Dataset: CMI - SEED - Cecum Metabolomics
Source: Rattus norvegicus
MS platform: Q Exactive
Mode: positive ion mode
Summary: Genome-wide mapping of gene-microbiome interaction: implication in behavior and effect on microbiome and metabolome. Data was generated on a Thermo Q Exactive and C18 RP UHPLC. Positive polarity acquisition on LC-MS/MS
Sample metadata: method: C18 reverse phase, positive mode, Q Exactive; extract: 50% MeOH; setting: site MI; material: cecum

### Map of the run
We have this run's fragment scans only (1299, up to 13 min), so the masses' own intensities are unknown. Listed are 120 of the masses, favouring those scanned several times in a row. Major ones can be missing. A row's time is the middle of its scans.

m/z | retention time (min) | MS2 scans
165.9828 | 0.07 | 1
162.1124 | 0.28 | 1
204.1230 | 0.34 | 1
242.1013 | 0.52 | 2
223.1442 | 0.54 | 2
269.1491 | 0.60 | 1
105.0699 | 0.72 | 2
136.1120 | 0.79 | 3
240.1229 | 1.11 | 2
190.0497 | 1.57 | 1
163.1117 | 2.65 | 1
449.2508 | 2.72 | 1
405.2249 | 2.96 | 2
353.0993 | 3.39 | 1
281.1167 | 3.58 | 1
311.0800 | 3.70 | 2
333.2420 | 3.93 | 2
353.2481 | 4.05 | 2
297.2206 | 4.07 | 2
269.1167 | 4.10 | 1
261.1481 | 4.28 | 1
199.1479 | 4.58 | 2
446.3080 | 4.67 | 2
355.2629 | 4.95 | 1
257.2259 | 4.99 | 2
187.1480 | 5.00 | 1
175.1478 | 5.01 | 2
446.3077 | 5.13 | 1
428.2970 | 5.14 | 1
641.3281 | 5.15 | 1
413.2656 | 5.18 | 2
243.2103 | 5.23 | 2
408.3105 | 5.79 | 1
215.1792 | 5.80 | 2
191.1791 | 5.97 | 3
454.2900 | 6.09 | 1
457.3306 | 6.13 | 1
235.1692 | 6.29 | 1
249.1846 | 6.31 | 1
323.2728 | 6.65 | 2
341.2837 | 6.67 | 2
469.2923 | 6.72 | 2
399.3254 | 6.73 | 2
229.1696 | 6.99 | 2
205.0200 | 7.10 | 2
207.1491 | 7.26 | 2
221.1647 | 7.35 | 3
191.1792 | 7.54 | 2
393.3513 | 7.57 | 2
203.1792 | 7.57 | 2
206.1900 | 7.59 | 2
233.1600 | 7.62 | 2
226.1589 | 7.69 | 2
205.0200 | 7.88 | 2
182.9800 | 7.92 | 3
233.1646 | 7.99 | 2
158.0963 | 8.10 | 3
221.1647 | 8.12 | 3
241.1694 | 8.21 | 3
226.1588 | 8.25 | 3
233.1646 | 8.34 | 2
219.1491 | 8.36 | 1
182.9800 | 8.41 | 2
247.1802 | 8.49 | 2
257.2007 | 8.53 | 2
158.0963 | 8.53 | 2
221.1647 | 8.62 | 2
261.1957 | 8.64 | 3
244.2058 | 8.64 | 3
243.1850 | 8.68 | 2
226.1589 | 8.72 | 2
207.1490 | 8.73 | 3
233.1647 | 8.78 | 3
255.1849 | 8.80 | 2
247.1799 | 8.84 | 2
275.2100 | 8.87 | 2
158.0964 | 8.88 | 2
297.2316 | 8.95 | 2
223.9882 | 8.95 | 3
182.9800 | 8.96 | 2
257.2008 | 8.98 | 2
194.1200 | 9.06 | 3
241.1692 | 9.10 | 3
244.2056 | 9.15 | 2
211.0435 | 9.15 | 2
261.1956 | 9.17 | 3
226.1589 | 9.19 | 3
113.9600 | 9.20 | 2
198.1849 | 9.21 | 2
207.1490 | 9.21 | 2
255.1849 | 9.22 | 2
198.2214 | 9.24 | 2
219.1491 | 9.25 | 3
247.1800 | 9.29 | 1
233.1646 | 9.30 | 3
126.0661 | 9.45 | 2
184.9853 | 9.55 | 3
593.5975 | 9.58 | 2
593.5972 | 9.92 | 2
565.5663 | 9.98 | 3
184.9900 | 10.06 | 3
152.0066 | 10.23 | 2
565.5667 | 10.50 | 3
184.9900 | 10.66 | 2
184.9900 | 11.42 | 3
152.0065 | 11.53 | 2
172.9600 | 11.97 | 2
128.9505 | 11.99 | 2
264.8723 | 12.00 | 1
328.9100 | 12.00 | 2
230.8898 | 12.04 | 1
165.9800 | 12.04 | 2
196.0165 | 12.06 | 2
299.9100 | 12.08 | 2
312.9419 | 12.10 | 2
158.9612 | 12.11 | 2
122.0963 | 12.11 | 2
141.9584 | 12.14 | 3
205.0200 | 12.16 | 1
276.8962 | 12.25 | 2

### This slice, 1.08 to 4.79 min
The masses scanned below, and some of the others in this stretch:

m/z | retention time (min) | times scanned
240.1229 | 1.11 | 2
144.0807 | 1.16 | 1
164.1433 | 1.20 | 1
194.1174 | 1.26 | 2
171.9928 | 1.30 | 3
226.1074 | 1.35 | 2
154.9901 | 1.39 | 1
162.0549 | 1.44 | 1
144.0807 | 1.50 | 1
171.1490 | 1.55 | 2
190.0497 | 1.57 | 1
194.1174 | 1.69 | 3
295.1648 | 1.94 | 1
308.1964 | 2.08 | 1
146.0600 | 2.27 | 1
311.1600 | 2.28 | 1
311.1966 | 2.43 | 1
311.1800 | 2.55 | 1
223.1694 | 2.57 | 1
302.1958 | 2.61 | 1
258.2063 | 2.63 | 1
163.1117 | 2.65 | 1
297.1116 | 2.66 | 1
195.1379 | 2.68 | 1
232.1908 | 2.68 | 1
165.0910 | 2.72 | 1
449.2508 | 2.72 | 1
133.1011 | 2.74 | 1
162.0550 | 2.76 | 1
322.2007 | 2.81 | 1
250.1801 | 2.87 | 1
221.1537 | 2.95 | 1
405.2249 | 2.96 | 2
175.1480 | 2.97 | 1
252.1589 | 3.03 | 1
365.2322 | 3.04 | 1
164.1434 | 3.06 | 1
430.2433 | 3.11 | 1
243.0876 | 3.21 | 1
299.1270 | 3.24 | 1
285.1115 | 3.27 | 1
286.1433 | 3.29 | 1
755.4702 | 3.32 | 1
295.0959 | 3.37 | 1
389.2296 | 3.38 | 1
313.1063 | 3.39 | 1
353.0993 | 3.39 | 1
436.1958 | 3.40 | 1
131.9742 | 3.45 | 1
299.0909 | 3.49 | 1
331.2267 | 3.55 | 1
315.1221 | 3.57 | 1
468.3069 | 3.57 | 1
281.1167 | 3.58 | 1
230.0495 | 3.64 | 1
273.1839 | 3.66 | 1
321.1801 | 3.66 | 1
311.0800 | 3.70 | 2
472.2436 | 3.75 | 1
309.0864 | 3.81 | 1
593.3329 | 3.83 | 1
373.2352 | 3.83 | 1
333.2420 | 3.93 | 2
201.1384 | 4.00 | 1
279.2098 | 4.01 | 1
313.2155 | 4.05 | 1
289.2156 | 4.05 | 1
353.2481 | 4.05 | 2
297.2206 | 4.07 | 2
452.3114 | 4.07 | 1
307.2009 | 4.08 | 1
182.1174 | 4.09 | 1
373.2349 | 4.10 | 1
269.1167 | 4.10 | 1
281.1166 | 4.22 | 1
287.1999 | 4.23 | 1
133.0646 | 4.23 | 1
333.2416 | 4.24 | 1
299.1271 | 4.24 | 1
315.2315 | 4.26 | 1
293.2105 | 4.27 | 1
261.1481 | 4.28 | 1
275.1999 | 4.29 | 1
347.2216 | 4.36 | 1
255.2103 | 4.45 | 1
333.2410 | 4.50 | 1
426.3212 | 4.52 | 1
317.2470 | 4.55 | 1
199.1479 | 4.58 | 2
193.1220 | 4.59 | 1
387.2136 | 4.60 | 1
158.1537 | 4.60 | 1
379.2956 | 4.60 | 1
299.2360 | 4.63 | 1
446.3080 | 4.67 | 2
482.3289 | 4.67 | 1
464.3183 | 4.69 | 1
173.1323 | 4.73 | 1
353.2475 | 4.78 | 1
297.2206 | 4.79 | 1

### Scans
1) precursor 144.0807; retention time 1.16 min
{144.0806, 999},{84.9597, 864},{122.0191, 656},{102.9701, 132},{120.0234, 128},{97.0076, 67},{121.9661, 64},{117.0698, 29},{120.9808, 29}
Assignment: Ion formula probably C10H10N+. This spectrum alone may not be enough to confirm it. Some main peaks are unassigned, so the spectrum may be mixed.

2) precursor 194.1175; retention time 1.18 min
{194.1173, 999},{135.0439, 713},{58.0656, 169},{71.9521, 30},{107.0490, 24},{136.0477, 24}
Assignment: Peaks explained: 135.0439 C8H7O2+, 58.0656 C3H8N+. Tentatively (4-carboxyphenyl)methyl-trimethylazanium, C[N+](C)(C)Cc1ccc(C(=O)O)cc1 (C11H16NO2, [M]+).
Possible structures for C11H16NO2 [M]+ (probability): 0.58 (4-carboxyphenyl)methyl-trimethylazanium, C[N+](C)(C)Cc1ccc(C(=O)O)cc1; 0.06 (3-carboxyphenyl)methyl-trimethylazanium, C[N+](C)(C)Cc1cccc(C(=O)O)c1; 0.36 something else

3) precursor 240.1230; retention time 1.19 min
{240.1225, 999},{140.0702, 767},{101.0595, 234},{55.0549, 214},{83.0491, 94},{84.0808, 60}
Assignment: Composition C12H18NO4+; not identified further.
Possible structures for C12H17NO4 [M+H]+ (probability): 0.17 CCc1c(O)c(=O)ccn1CCCCC(=O)O (in silico); 0.83 something else

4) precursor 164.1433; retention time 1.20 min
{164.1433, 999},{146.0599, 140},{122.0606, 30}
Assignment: Ion formula probably C11H18N+. This scan alone may not settle the call.

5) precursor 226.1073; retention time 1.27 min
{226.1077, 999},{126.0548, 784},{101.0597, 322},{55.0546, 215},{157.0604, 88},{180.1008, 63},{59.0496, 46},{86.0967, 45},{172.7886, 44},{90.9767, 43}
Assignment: Ion formula probably C11H16NO4+.
Possible structures for C11H15NO4 [M+H]+ (probability): 0.35 5-(3-hydroxy-2-methyl-4-oxo-1-pyridinyl)pentanoic acid, Cc1c(O)c(=O)ccn1CCCCC(=O)O; 0.65 something else

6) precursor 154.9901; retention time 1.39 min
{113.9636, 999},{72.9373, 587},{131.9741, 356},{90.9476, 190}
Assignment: Reads as inorganic or metal-containing ion.

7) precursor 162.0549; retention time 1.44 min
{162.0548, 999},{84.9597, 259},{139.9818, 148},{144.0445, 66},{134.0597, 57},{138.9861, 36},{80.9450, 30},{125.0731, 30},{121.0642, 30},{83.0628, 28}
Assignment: Fragment formulas: 144.0445 C9H6NO+, 134.0597 C8H8NO+. Ion formula probably C9H8NO2+.

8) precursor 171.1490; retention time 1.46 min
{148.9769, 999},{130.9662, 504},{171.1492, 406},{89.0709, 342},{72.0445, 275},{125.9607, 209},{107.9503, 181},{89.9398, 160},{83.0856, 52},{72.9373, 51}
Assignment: Fragment formulas: 89.0709 C3H9N2O+, 83.0856 C6H11+, 72.0445 C3H6NO+. Ion formula probably C9H19N2O+. Some main peaks are unassigned, so the spectrum may be mixed.

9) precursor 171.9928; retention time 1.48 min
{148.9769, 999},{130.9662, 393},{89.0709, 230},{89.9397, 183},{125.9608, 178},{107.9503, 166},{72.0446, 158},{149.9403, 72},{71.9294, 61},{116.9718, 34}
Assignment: Reads as inorganic or metal-containing ion.

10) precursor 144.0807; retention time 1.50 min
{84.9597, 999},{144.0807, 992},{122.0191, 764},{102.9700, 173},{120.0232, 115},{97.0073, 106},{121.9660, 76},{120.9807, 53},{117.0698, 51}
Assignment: Ion formula probably C10H10N+. This spectrum alone may not be enough to confirm it. Some main peaks are unassigned, so the spectrum may be mixed.

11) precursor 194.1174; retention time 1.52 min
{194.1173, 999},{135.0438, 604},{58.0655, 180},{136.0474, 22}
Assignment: Tentatively (4-carboxyphenyl)methyl-trimethylazanium, C[N+](C)(C)Cc1ccc(C(=O)O)cc1 (C11H16NO2, [M]+).
Possible structures for C11H16NO2 [M]+ (probability): 0.58 (4-carboxyphenyl)methyl-trimethylazanium, C[N+](C)(C)Cc1ccc(C(=O)O)cc1; 0.06 (3-carboxyphenyl)methyl-trimethylazanium, C[N+](C)(C)Cc1cccc(C(=O)O)c1; 0.36 something else

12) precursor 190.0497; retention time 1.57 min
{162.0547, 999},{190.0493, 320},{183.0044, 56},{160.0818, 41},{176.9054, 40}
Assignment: Ion C10H8NO3+, likely [M+H]+ of C10H7NO3; structure open.
Possible structures for C10H7NO3 [M+H]+ (probability): 0.38 Kynurenic acid, O=C(O)c1cc(=O)c2ccccc2[nH]1; 0.06 (8-hydroxyquinolin-2-yl) formate, O=COc1ccc2cccc(O)c2n1; 0.04 8-hydroxy-2-quinolinecarboxylic acid, O=C(O)c1ccc2cccc(O)c2n1; 0.52 something else

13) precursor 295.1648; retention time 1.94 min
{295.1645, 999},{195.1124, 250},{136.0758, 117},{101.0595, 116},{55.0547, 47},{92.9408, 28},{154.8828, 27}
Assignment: Composition C15H23N2O4+; not identified further.

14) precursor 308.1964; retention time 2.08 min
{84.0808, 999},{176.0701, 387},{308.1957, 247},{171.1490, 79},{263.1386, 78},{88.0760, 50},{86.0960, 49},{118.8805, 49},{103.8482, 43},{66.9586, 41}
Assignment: Fragment formulas: 176.0701 C10H10NO2+, 171.1490 C9H19N2O+, 84.0808 C5H10N+. Composition C16H26N3O3+; not identified further.

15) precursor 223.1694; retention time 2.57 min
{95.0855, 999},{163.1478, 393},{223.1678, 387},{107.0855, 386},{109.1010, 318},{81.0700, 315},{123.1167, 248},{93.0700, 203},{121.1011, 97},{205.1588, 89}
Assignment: Fragments: 163.1478 C12H19+, 109.1010 C8H13+, 107.0855 C8H11+, 95.0855 C7H11+. Composition C14H23O2+; not identified further.

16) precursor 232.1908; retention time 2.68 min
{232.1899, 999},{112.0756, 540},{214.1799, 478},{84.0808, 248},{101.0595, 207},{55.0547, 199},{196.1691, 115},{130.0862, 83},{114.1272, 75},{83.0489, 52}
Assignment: Ion C12H26NO3+, likely [M+H]+ of C12H25NO3; structure open.

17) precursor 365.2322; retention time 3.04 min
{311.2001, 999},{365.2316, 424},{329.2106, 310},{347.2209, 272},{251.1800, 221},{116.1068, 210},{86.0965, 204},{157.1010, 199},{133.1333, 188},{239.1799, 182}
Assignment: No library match. No formula scored well. Neutral losses: H2O to 347.2209, 2 H2O to 329.2106, 3 H2O to 311.2001. Fragments with one fitting formula: 157.1010 C12H13+, 133.1333 C6H17N2O+, 116.1068 C6H14NO+, 86.0965 C5H12N+. Often a marker: 86.0965 (leucine or isoleucine immonium); isomers are possible.

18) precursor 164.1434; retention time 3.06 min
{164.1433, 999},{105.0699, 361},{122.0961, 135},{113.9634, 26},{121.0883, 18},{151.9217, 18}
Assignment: Fragments: 122.0961 C8H12N+, 105.0699 C8H9+. Ion C11H18N+, likely [M+H]+ of C11H17N; structure open.

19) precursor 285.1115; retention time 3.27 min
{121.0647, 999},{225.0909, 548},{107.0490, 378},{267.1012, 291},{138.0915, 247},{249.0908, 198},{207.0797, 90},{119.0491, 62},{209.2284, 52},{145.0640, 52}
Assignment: Composition C17H17O4+; not identified further.

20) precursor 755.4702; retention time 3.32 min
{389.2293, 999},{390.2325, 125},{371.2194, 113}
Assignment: Fragment formulas: 389.2293 C21H34NaO5+, 371.2194 C21H32NaO4+. Composition C42H68NaO10+; not identified further.

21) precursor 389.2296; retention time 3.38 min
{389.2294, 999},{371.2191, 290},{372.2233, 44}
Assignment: Tentatively Arbaprostil, CCCCCC(C)(O)C=CC1C(O)CC(=O)C1CC=CCCCC(=O)O (C21H34O5, [M+Na]+). Likely class: Fatty Acyls.
Possible structures for C21H34O5 [M+Na]+ (probability): 0.65 Arbaprostil, CCCCCC(C)(O)C=CC1C(O)CC(=O)C1CC=CCCCC(=O)O; 0.04 Prostaglandin E2 methyl ester, CCCCCC(O)C=CC1C(O)CC(=O)C1CC=CCCCC(=O)OC; 0.03 CCCCCC(O)C=CC1C(CCCCCCC(=O)O)=C(C=O)CC1O; 0.28 something else

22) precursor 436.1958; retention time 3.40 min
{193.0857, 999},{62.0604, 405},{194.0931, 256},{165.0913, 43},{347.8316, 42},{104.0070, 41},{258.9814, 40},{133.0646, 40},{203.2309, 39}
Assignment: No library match. Candidate ion formulas, none certain: C22H30NO8+ 0.79. Assuming C22H30NO8+: assigned product ions: 193.0857 C11H13O3+, 165.0913 C10H13O2+.

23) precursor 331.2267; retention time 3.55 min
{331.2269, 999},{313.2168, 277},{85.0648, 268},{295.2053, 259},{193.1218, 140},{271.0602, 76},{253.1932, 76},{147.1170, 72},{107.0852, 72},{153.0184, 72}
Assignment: Fragments: 313.2168 C21H29O2+, 85.0648 C5H9O+. Composition C21H31O3+; not identified further.

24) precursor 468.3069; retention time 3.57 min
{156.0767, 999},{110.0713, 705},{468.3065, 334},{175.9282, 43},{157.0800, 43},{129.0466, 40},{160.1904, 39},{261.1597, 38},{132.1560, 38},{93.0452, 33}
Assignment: Assigned ions: 156.0767 C6H10N3O2+, 110.0713 C5H8N3+. Ion C24H42N3O6+, likely [M+H]+ of C24H41N3O6; structure open. Likely class: Carboxylic acids and derivatives.

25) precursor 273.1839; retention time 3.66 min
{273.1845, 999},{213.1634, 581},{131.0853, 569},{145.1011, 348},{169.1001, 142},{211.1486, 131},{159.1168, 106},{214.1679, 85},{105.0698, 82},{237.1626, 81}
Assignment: Composition C18H25O2+; not identified further.
Possible structures for C18H24O2 [M+H]+ (probability): 0.09 CC1(CC(=O)O)CCCC2(C)c3ccccc3CCC12 (in silico); 0.04 COC(=O)C1(C)CCCC2(C)c3ccccc3CCC12; 0.03 Cc1ccc2c(c1)C1(C)CCCC(C)(C(=O)O)C1CC2; 0.84 something else

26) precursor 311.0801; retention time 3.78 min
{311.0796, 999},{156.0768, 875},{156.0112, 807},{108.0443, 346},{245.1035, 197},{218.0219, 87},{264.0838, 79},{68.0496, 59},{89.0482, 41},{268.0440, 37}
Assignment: [M+H]+, C12H14N4O4S, COc1cc(NS(=O)(=O)c2ccc(N)cc2)nc(OC)n1, Sulfadimethoxine [level 2]

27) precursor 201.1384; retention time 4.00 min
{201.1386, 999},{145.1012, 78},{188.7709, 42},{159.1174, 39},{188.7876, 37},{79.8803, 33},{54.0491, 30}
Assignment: Fragments: 159.1174 C12H15+, 145.1012 C11H13+. Ion C13H17N2+, likely [M+H]+ of C13H16N2; structure open.

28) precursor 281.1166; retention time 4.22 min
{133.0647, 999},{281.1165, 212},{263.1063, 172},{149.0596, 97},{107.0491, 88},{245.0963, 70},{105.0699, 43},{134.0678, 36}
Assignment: Composition C18H17O3+; not identified further.

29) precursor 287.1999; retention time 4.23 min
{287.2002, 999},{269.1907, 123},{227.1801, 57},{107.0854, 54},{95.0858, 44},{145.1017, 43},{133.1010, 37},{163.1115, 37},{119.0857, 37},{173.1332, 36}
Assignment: Composition C19H27O2+; not identified further.
Possible structures for C19H26O2 [M+H]+ (probability): 0.13 CC12CCC3C(CC(=O)C4CC=CCC43C)C1CCC2=O; 0.13 CC12CCC3C(C(=O)CC4=CCCCC43C)C1CCC2=O; 0.08 CC12CC(=O)C3C(CCC4=CCCCC43C)C1CCC2=O; 0.07 androst-5-ene-3,17-dione, CC12CCC3C(CC=C4CC(=O)CCC43C)C1CCC2=O; 0.04 CC12CCC3C(CC(=O)C45CC4CCC35C)C1CC(=O)C2; 0.55 something else

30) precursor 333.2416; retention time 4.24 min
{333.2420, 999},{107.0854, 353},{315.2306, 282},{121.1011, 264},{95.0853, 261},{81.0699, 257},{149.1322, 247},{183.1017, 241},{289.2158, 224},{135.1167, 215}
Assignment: Composition C21H33O3+; not identified further.
Possible structures (probability): 0.48 Alfaxalone, CC(=O)C1CCC2C3CCC4CC(O)CCC4(C)C3C(=O)CC12C as [M+H]+; 0.03 3alpha,20alpha,21-Trihydroxy-5beta-pregnane-11-one, CC12CC(=O)C3C(CCC4CC(O)CCC43C)C1CCC2C(O)CO as [M+H-H2O]+; 0.03 CC12CCCCC1CCC1C2C(=O)CC2(C)C1CCC21OCCO1 as [M+H]+; 0.46 something else

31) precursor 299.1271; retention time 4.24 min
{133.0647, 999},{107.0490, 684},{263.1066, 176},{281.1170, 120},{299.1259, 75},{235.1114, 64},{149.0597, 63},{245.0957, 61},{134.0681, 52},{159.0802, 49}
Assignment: Neutral formula C18H18O4 ([M+H]+); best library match Enterolactone, SMILES O=C1OCC(Cc2cccc(O)c2)C1Cc1cccc(O)c1.

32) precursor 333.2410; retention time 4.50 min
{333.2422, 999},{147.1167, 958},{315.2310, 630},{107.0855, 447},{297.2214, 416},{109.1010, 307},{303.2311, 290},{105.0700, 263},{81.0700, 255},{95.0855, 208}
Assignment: Peaks explained: 315.2310 C21H31O2+, 147.1167 C11H15+, 107.0855 C8H11+. Ion C21H33O3+, likely [M+H]+ of C21H32O3; structure open. Likely class: Steroids and steroid derivatives.

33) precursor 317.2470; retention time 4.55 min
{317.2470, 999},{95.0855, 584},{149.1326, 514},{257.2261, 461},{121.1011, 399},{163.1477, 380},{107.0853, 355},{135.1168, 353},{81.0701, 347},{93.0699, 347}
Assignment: Composition C21H33O2+; not identified further.

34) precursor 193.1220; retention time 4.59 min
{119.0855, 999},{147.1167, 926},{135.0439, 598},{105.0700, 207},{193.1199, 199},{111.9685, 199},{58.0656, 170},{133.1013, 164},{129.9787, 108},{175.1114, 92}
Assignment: Peaks explained: 147.1167 C11H15+, 119.0855 C9H11+. Composition C12H17O2+; not identified further.

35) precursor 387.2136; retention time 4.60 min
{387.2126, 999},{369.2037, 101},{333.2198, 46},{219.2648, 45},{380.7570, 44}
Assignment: Ion C21H32NaO5+, likely [M+Na]+ of C21H32O5; structure open.

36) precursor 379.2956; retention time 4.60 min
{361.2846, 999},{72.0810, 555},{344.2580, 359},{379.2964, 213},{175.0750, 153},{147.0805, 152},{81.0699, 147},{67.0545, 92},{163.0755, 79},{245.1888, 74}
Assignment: Ion C22H39N2O3+, likely [M+H]+ of C22H38N2O3; structure open.

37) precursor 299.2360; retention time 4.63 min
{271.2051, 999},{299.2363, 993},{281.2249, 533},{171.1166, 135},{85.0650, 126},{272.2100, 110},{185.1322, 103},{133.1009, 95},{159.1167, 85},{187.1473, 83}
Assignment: Fragments: 271.2051 C19H27O+, 171.1166 C13H15+, 85.0650 C5H9O+. Composition C21H31O+; not identified further.
Possible structures (probability): 0.36 5beta-pregnan-3,20-dione, CC(=O)C1CCC2C3CCC4CC(=O)CCC4(C)C3CCC12C as [M+H-H2O]+; 0.04 CC1=CCC2=C3CCC4CC(=O)CCC4(C)C3CCC2(C)C1 as [M+H]+; 0.04 C=C=C1CCC2C3CC=C4CC(O)CCC4(C)C3CCC12C as [M+H]+; 0.56 something else

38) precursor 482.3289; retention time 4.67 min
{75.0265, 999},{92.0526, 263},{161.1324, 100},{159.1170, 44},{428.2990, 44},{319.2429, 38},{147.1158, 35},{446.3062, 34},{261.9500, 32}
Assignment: Assigned product ions: 161.1324 C12H17+, 92.0526 C3H10NS+, 75.0265 C3H7S+. Tentatively CSCCNC(=O)CCC(C)C1CCC2C3C(O)C(O)C4CC(O)CCC4(C)C3CCC12C (C27H47NO4S, [M+H]+).
Possible structures for C27H47NO4S [M+H]+ (probability): 0.54 CSCCNC(=O)CCC(C)C1CCC2C3C(O)C(O)C4CC(O)CCC4(C)C3CCC12C; 0.17 CSCCNC(=O)CCC(C)C1CCC2C3C(O)CC4CC(O)CCC4(C)C3CC(O)C12C; 0.29 something else

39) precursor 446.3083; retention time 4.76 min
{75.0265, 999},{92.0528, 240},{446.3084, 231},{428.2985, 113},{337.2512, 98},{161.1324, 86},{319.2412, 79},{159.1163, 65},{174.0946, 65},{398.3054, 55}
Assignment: Appears at about the same time as scan 38, and the two masses fit one molecule, C27H47NO4S, as [M+H]+ there and [M+H-2H2O]+ here. So this ion is probably C27H44NO2S+.
Possible structures (probability): 0.17 CSCCNC(=O)CCC(C)C1CCC2C3C(O)C(O)C4CC(O)CCC4(C)C3CCC12C as [M+H-2H2O]+; 0.06 CSCCNC(=O)CCC(C)C1CCC2C3C(O)CC4CC(=O)CCC4(C)C3CCC12C as [M+H-H2O]+ (in silico); 0.77 something else

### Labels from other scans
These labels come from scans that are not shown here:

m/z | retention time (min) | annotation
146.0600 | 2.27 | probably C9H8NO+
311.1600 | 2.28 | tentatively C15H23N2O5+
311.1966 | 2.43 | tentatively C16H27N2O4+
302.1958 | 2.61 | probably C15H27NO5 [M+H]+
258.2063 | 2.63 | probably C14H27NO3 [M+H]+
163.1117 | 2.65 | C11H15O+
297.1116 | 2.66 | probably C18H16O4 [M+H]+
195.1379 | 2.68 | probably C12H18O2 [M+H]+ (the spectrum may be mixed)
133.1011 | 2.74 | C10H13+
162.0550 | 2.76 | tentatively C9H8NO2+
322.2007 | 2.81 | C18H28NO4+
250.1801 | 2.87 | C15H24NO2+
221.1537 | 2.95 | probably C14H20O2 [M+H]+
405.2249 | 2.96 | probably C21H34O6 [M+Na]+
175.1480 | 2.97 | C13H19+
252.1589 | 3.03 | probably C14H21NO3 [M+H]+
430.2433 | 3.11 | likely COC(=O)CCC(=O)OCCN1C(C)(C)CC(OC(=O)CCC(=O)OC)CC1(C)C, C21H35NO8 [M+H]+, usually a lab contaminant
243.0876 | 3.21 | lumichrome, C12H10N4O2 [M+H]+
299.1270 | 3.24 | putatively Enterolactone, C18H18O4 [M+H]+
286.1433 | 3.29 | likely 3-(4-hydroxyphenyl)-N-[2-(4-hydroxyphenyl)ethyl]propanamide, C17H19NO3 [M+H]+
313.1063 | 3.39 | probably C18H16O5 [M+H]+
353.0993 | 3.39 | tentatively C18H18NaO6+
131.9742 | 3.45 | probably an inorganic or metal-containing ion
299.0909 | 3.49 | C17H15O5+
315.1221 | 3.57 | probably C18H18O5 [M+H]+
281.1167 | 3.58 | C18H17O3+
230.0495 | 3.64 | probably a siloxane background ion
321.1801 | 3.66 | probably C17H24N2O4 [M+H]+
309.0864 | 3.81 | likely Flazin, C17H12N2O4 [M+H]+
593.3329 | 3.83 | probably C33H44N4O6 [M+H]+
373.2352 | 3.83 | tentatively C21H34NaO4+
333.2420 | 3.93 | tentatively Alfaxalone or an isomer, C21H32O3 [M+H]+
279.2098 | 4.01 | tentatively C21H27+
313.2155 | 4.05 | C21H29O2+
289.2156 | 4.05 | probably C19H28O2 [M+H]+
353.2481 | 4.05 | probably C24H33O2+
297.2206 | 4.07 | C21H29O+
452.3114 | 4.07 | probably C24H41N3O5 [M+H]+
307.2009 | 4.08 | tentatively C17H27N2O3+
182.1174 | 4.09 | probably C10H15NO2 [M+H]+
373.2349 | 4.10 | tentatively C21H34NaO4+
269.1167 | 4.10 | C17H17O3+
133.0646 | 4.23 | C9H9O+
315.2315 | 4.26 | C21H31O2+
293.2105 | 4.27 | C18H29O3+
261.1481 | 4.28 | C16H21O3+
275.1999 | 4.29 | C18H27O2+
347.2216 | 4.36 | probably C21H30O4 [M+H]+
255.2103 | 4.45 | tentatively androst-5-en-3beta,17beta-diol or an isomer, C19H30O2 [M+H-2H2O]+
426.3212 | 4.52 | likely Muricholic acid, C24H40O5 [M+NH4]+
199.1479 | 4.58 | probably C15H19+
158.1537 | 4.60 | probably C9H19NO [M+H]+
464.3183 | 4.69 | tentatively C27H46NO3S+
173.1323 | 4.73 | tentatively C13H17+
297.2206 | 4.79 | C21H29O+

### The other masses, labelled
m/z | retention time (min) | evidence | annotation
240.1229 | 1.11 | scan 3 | C12H18NO4+
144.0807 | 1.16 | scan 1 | tentatively C10H10N+ (the spectrum may be mixed)
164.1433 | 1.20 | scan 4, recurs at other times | tentatively C11H18N+ (perhaps background, or a peak's tail)
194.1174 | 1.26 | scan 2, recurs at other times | tentatively (4-carboxyphenyl)methyl-trimethylazanium, C11H16NO2 [M]+, usually a lab contaminant (perhaps background, or a peak's tail)
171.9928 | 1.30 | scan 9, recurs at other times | probably an inorganic or metal-containing ion (perhaps background, or a peak's tail)
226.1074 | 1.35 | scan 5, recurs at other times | tentatively C11H16NO4+ (perhaps background, or a peak's tail)
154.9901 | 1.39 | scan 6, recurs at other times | probably an inorganic or metal-containing ion (perhaps background, or a peak's tail)
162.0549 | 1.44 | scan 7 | tentatively C9H8NO2+
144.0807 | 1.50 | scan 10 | tentatively C10H10N+ (the spectrum may be mixed)
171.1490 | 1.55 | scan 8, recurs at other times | tentatively C9H19N2O+ (the spectrum may be mixed) (perhaps background, or a peak's tail)
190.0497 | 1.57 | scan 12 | probably C10H7NO3 [M+H]+
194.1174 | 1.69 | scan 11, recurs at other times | tentatively (4-carboxyphenyl)methyl-trimethylazanium, C11H16NO2 [M]+, usually a lab contaminant (perhaps background, or a peak's tail)
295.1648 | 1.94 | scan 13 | C15H23N2O4+
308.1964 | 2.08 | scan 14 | C16H26N3O3+
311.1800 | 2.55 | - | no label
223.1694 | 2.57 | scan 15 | C14H23O2+
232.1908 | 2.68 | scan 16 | probably C12H25NO3 [M+H]+
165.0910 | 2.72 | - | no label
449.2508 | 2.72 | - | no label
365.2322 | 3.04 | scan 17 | no label
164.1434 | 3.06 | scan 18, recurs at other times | probably C11H17N [M+H]+ (perhaps background, or a peak's tail)
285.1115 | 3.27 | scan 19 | C17H17O4+
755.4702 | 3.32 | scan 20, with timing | probably [2M+Na]+ of the molecule that gives 389.2296 (tentatively Arbaprostil)
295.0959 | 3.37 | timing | probably [M+H-H2O]+ of the molecule that gives 313.1063 (C18H16O5)
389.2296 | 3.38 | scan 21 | tentatively Arbaprostil, C21H34O5 [M+Na]+
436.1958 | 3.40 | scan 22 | no label
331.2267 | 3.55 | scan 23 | C21H31O3+
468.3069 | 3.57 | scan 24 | probably C24H41N3O6 [M+H]+
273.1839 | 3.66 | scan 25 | C18H25O2+
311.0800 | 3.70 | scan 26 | putatively Sulfadimethoxine, C12H14N4O4S [M+H]+, often an added standard
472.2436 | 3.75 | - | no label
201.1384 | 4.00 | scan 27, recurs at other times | probably C13H16N2 [M+H]+ (perhaps background, or a peak's tail)
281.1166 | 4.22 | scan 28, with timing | probably [M+H-H2O]+ of the molecule that gives 299.1271 (putatively Enterolactone)
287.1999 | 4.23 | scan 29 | C19H27O2+
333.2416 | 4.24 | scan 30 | C21H33O3+
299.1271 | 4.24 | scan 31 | putatively Enterolactone, C18H18O4 [M+H]+
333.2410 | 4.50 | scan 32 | probably C21H32O3 [M+H]+
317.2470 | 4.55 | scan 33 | C21H33O2+
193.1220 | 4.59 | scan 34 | C12H17O2+
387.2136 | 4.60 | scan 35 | probably C21H32O5 [M+Na]+
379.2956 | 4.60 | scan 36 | probably C22H38N2O3 [M+H]+
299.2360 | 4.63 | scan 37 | C21H31O+
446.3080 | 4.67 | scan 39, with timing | probably [M+H-2H2O]+ of the molecule that gives 482.3289 (C27H47NO4S)
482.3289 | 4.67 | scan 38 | tentatively CSCCNC(=O)CCC(C)C1CCC2C3C(O)C(O)C4CC(O)CCC4(C)C3CCC12C, C27H47NO4S [M+H]+
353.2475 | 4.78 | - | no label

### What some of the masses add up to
- At 3.38 min, 2 masses probably come from one molecule, tentatively Arbaprostil (C21H34O5): 389.2296 [M+Na]+ and 755.4702 [2M+Na]+.
- At 3.39 min, 2 masses probably come from one molecule, C18H16O5: 313.1063 [M+H]+ and 295.0959 [M+H-H2O]+.
- At 4.24 min, 2 masses probably come from one molecule, putatively Enterolactone (C18H18O4): 299.1271 [M+H]+ and 281.1166 [M+H-H2O]+.
- At 4.67 min, 2 masses probably come from one molecule, tentatively CSCCNC(=O)CCC(C)C1CCC2C3C(O)C(O)C4CC(O)CCC4(C)C3CCC12C (C27H47NO4S): 482.3289 [M+H]+ and 446.3080 [M+H-2H2O]+.